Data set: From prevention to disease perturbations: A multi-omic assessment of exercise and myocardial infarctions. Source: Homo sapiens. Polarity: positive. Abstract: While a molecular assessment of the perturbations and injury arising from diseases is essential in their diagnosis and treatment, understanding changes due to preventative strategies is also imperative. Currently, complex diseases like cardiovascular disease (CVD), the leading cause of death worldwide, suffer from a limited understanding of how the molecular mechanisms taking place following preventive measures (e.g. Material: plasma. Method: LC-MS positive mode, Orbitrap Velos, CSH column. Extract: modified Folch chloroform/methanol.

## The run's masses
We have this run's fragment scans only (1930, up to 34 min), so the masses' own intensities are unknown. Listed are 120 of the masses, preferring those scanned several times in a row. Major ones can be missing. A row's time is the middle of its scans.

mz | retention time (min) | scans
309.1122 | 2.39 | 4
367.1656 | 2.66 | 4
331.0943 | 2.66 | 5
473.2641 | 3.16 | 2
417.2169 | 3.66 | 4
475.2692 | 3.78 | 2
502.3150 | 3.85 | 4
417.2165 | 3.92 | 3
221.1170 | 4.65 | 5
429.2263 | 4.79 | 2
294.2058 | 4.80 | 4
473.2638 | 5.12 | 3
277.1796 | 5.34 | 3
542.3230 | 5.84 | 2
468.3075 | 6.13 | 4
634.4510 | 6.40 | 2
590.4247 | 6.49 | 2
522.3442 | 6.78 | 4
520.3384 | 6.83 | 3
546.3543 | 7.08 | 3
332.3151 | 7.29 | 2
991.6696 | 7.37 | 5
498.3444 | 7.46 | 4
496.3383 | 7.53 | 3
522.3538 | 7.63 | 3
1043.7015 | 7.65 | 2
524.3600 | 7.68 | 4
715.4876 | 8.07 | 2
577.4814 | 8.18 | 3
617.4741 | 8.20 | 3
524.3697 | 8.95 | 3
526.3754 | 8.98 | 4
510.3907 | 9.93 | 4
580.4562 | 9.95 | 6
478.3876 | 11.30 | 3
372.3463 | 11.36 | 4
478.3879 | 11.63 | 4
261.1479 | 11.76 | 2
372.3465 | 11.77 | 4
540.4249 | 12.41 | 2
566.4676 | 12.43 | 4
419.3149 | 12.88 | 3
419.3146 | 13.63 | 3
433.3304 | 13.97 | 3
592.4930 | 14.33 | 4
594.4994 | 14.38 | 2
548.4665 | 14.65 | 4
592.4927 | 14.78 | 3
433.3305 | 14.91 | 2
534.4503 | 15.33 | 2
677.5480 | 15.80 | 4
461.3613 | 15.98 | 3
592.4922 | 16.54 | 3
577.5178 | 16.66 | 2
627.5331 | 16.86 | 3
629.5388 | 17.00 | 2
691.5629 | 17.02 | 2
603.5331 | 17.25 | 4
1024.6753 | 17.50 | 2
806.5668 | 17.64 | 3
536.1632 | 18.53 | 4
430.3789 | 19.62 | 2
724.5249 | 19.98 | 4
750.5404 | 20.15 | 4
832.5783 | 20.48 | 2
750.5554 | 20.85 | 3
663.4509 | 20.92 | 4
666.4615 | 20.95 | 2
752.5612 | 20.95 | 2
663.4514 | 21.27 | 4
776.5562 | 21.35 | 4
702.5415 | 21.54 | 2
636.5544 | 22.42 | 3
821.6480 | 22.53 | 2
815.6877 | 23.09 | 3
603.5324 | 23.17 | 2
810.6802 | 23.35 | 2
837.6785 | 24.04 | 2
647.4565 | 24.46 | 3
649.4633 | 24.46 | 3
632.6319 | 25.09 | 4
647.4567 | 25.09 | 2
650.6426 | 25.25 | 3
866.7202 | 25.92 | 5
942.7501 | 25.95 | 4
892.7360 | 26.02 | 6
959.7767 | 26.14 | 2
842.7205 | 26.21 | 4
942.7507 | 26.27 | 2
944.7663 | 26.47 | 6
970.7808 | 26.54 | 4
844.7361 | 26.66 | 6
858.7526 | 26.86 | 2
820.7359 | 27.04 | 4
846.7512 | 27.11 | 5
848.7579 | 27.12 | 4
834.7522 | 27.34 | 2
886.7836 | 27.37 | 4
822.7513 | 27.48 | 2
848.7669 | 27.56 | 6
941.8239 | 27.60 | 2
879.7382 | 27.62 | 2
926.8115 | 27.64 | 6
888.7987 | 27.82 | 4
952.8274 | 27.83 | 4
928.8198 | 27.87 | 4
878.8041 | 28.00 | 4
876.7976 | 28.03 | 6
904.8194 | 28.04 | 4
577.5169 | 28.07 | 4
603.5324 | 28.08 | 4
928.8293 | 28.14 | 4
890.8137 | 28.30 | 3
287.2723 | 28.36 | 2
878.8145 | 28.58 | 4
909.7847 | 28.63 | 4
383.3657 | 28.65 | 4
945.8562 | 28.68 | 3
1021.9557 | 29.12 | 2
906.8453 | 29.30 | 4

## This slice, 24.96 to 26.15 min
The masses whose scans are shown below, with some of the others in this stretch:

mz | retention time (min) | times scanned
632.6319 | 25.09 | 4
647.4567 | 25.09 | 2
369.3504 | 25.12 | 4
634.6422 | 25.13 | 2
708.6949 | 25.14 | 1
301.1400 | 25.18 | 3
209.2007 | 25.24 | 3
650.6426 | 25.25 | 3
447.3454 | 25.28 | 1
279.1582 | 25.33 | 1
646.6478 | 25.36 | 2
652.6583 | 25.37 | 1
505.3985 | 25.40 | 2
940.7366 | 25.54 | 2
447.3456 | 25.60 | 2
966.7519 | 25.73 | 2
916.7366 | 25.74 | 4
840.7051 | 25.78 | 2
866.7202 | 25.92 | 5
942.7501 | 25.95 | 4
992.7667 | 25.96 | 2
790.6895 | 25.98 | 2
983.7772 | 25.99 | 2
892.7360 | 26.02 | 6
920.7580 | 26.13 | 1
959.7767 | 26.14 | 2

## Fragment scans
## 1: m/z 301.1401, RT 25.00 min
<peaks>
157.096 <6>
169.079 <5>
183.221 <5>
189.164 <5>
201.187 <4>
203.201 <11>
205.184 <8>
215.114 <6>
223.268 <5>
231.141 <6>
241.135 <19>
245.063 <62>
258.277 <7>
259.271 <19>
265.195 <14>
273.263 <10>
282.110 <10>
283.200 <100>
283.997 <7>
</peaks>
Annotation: Ion formula C16H22NaO4+; adduct and structure open. Another ion of the same compound would help confirm this.

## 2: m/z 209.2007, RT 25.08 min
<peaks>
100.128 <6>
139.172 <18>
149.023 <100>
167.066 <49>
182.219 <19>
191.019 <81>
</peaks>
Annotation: Ion formula C13H25N2+; adduct and structure open. This scan alone may not settle the call. Much of the strong signal is not assigned to this ion.

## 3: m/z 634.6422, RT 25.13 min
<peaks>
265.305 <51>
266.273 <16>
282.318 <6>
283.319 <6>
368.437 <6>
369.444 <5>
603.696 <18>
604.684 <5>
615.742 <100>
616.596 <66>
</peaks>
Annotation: Reads as inorganic or metal-containing ion. This scan alone may not settle the call.

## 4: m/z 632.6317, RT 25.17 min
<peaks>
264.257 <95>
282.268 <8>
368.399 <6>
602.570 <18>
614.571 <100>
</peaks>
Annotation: Best ion formula, uncertain: C42H82NO2+. This scan alone may not settle the call. Much of the strong signal is not assigned to this ion.

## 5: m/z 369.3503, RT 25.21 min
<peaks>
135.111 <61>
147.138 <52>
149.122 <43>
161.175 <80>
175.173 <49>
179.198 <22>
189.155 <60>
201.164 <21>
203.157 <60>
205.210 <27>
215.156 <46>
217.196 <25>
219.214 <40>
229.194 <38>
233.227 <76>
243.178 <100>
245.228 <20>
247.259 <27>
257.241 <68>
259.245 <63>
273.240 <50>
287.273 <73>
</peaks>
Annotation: Best ion formula, uncertain: C27H45+. This scan alone may not settle the call. Much of the strong signal is not assigned to this ion.

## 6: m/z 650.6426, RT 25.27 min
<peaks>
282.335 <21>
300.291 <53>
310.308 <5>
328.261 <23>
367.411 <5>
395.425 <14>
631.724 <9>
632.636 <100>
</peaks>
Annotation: Ion formula C42H84NO3+; adduct and structure open.

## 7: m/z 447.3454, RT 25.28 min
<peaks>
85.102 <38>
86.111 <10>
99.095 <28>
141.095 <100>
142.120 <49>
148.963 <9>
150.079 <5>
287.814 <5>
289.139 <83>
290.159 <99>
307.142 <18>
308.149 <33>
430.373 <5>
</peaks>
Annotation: Best ion formula, uncertain: C28H47O4+. This scan alone may not settle the call. Much of the strong signal is not assigned to this ion.

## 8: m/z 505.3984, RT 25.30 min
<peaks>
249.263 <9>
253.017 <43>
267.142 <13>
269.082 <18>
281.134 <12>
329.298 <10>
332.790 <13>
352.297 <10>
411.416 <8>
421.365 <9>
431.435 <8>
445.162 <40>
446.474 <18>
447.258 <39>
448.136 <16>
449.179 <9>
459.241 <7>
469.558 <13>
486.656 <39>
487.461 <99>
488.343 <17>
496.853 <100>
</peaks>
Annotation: Best ion formula, uncertain: C30H53N2O4+. This scan alone may not settle the call. Much of the strong signal is not assigned to this ion.

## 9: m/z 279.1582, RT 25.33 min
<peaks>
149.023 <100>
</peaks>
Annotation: Likely formula C16H22O4 ([M+H]+, ion C16H23O4+). Class: Benzene and substituted derivatives. This scan alone may not settle the call.
Annotated peaks: 149.023 = C8H5O3+
Candidates for C16H22O4 [M+H]+, with the chance of each: Dibutyl phthalate, CCCCOC(=O)c1ccccc1C(=O)OCCCC 0.25 | Diisobutyl phthalate, CC(C)COC(=O)c1ccccc1C(=O)OCC(C)C 0.07 | Octyl hydrogen phthalate, CCCCCCCCOC(=O)c1ccccc1C(=O)O 0.05 | none of these 0.63

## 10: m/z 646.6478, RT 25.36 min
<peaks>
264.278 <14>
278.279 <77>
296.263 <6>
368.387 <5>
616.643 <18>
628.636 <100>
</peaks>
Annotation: Best ion formula, uncertain: C43H84NO2+. This scan alone may not settle the call.

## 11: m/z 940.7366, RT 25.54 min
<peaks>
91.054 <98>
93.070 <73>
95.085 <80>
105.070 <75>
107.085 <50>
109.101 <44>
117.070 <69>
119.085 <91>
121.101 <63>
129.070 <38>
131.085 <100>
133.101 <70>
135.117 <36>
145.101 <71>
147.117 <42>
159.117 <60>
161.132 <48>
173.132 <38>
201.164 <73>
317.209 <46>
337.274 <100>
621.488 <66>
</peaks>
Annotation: triacylglycerol; TG 58:12; C61H94O6; [M+NH4]+.
Annotated peaks: 91.054 = C7H7+ | 93.070 = C7H9+ | 95.085 = C7H11+ | 105.070 = C8H9+ | 107.085 = C8H11+ | 109.101 = C8H13+ | 117.070 = C9H9+ | 119.085 = C9H11+ | 121.101 = C9H13+ | 129.070 = C10H9+ | 131.085 = C10H11+ | 133.101 = C10H13+ | 135.117 = C10H15+ | 145.101 = C11H13+ | 147.117 = C11H15+ | 159.117 = C12H15+ | 161.132 = C12H17+ | 173.132 = C13H17+ | 201.164 = C15H21+ | 337.274 = C21H37O3+ | 621.488 = C41H65O4+

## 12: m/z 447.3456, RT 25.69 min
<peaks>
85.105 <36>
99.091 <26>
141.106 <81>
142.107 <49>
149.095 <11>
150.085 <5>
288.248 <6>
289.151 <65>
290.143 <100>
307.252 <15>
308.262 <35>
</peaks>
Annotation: Best ion formula, uncertain: C28H47O4+. This scan alone may not settle the call. Much of the strong signal is not assigned to this ion.

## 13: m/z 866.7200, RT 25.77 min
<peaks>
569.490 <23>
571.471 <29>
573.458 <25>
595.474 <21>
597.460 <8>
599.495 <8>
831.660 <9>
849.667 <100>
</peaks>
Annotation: [M+NH4]+ of TG 52:7, C55H92O6 (rule-based lipid annotation). Only the total of carbons and double bonds is known.
Annotated peaks: 569.490 = C38H65O3+ | 571.471 = C37H63O4+

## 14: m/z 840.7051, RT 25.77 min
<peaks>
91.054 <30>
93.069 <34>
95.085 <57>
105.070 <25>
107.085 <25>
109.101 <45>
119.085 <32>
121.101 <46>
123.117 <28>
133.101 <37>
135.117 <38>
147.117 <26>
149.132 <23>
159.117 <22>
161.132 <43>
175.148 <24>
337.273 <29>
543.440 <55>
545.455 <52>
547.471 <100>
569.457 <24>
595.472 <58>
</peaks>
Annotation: Lipid: TG 50:6 (C53H90O6, [M+NH4]+).
Annotated peaks: 91.054 = C7H7+ | 93.069 = C7H9+ | 95.085 = C7H11+ | 105.070 = C8H9+ | 107.085 = C8H11+ | 109.101 = C8H13+ | 119.085 = C9H11+ | 121.101 = C9H13+ | 123.117 = C9H15+ | 133.101 = C10H13+ | 135.117 = C10H15+ | 147.117 = C11H15+ | 149.132 = C11H17+ | 159.117 = C12H15+ | 161.132 = C12H17+ | 175.148 = C13H19+ | 337.273 = C21H37O3+ | 543.440 = C35H59O4+ | 545.455 = C35H61O4+ | 547.471 = C35H63O4+ | 569.457 = C37H61O4+ | 595.472 = C39H63O4+

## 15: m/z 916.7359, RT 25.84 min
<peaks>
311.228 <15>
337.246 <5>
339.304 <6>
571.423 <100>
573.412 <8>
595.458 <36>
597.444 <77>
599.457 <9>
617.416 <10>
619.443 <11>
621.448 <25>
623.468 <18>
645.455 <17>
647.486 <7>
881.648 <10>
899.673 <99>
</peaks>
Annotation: Best ion formula, uncertain: C59H98NO6+.

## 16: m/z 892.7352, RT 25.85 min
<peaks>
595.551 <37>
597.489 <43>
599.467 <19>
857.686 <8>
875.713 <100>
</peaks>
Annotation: Best ion formula, uncertain: C57H98NO6+. This scan alone may not settle the call.
Annotated peaks: 597.489 = C39H65O4+ | 599.467 = C38H63O5+ | 875.713 = C57H95O6+ (loss of NH3)

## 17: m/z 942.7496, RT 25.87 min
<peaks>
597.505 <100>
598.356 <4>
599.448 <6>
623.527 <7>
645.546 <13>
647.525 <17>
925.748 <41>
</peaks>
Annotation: Best ion formula, uncertain: C61H100NO6+.

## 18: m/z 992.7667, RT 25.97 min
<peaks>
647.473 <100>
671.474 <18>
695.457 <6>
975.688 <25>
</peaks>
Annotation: Ion formula C65H102NO6+; adduct and structure open. This scan alone may not settle the call.

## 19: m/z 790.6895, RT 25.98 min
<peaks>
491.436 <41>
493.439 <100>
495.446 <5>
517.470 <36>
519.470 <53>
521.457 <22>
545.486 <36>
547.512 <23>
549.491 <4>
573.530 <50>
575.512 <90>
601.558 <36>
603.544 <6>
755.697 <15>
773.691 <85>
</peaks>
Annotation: Best ion formula, uncertain: C49H92NO6+.

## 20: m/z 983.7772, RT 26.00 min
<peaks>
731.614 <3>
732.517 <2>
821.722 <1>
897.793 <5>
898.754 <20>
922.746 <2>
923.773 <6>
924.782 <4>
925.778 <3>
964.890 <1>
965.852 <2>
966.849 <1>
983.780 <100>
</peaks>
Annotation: Best ion formula, uncertain: C63H103N2O6+. Another ion of the same compound would help confirm this.

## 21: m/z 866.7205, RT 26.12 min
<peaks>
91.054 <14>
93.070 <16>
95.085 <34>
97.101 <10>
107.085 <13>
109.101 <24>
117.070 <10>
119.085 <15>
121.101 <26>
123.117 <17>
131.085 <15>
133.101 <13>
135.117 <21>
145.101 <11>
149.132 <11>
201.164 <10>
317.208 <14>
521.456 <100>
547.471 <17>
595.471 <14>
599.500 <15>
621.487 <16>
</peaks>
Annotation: Likely formula C55H92O6 ([M+NH4]+, ion C55H96NO6+). Class: Glycerolipids.
Annotated peaks: 91.054 = C7H7+ | 93.070 = C7H9+ | 95.085 = C7H11+ | 97.101 = C7H13+ | 107.085 = C8H11+ | 109.101 = C8H13+ | 117.070 = C9H9+ | 119.085 = C9H11+ | 121.101 = C9H13+ | 123.117 = C9H15+ | 131.085 = C10H11+ | 133.101 = C10H13+ | 135.117 = C10H15+ | 145.101 = C11H13+ | 149.132 = C11H17+ | 201.164 = C15H21+ | 521.456 = C33H61O4+ | 547.471 = C35H63O4+ | 595.471 = C39H63O4+ | 599.500 = C39H67O4+ | 621.487 = C41H65O4+

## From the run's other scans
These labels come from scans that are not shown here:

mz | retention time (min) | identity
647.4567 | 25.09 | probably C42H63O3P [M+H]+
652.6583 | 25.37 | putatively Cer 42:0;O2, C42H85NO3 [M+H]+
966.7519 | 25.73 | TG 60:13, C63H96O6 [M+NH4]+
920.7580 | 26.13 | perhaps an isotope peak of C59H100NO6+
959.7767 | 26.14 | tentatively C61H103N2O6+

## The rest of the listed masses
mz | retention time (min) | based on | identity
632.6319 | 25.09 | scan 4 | tentatively C42H82NO2+ (the spectrum may be mixed)
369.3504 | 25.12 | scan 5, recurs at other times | tentatively C27H45+ (the spectrum may be mixed) (perhaps background, or a peak's tail)
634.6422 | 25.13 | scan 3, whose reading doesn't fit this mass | unlabelled
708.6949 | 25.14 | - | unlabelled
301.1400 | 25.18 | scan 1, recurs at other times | probably C16H22NaO4+ (perhaps background, or a peak's tail)
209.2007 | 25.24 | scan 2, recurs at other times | probably C13H25N2+ (the spectrum may be mixed) (perhaps background, or a peak's tail)
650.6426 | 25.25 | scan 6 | probably C42H84NO3+
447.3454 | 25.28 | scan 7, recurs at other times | tentatively C28H47O4+ (the spectrum may be mixed) (perhaps background, or a peak's tail)
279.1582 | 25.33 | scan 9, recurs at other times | probably C16H22O4 [M+H]+ (perhaps background, or a peak's tail)
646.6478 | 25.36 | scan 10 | tentatively C43H84NO2+
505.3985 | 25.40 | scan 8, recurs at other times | tentatively C30H53N2O4+ (the spectrum may be mixed) (perhaps background, or a peak's tail)
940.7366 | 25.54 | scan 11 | TG 58:12, C61H94O6 [M+NH4]+
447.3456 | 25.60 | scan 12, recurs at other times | tentatively C28H47O4+ (the spectrum may be mixed) (perhaps background, or a peak's tail)
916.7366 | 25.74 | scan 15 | tentatively C59H98NO6+
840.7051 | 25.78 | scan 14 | TG 50:6, C53H90O6 [M+NH4]+
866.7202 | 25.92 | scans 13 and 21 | TG 52:7, C55H92O6 [M+NH4]+
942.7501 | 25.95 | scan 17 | tentatively C61H100NO6+
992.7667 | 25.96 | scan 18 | probably C65H102NO6+
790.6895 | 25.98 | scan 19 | tentatively C49H92NO6+
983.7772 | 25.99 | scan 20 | tentatively C63H103N2O6+
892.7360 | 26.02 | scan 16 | tentatively C57H98NO6+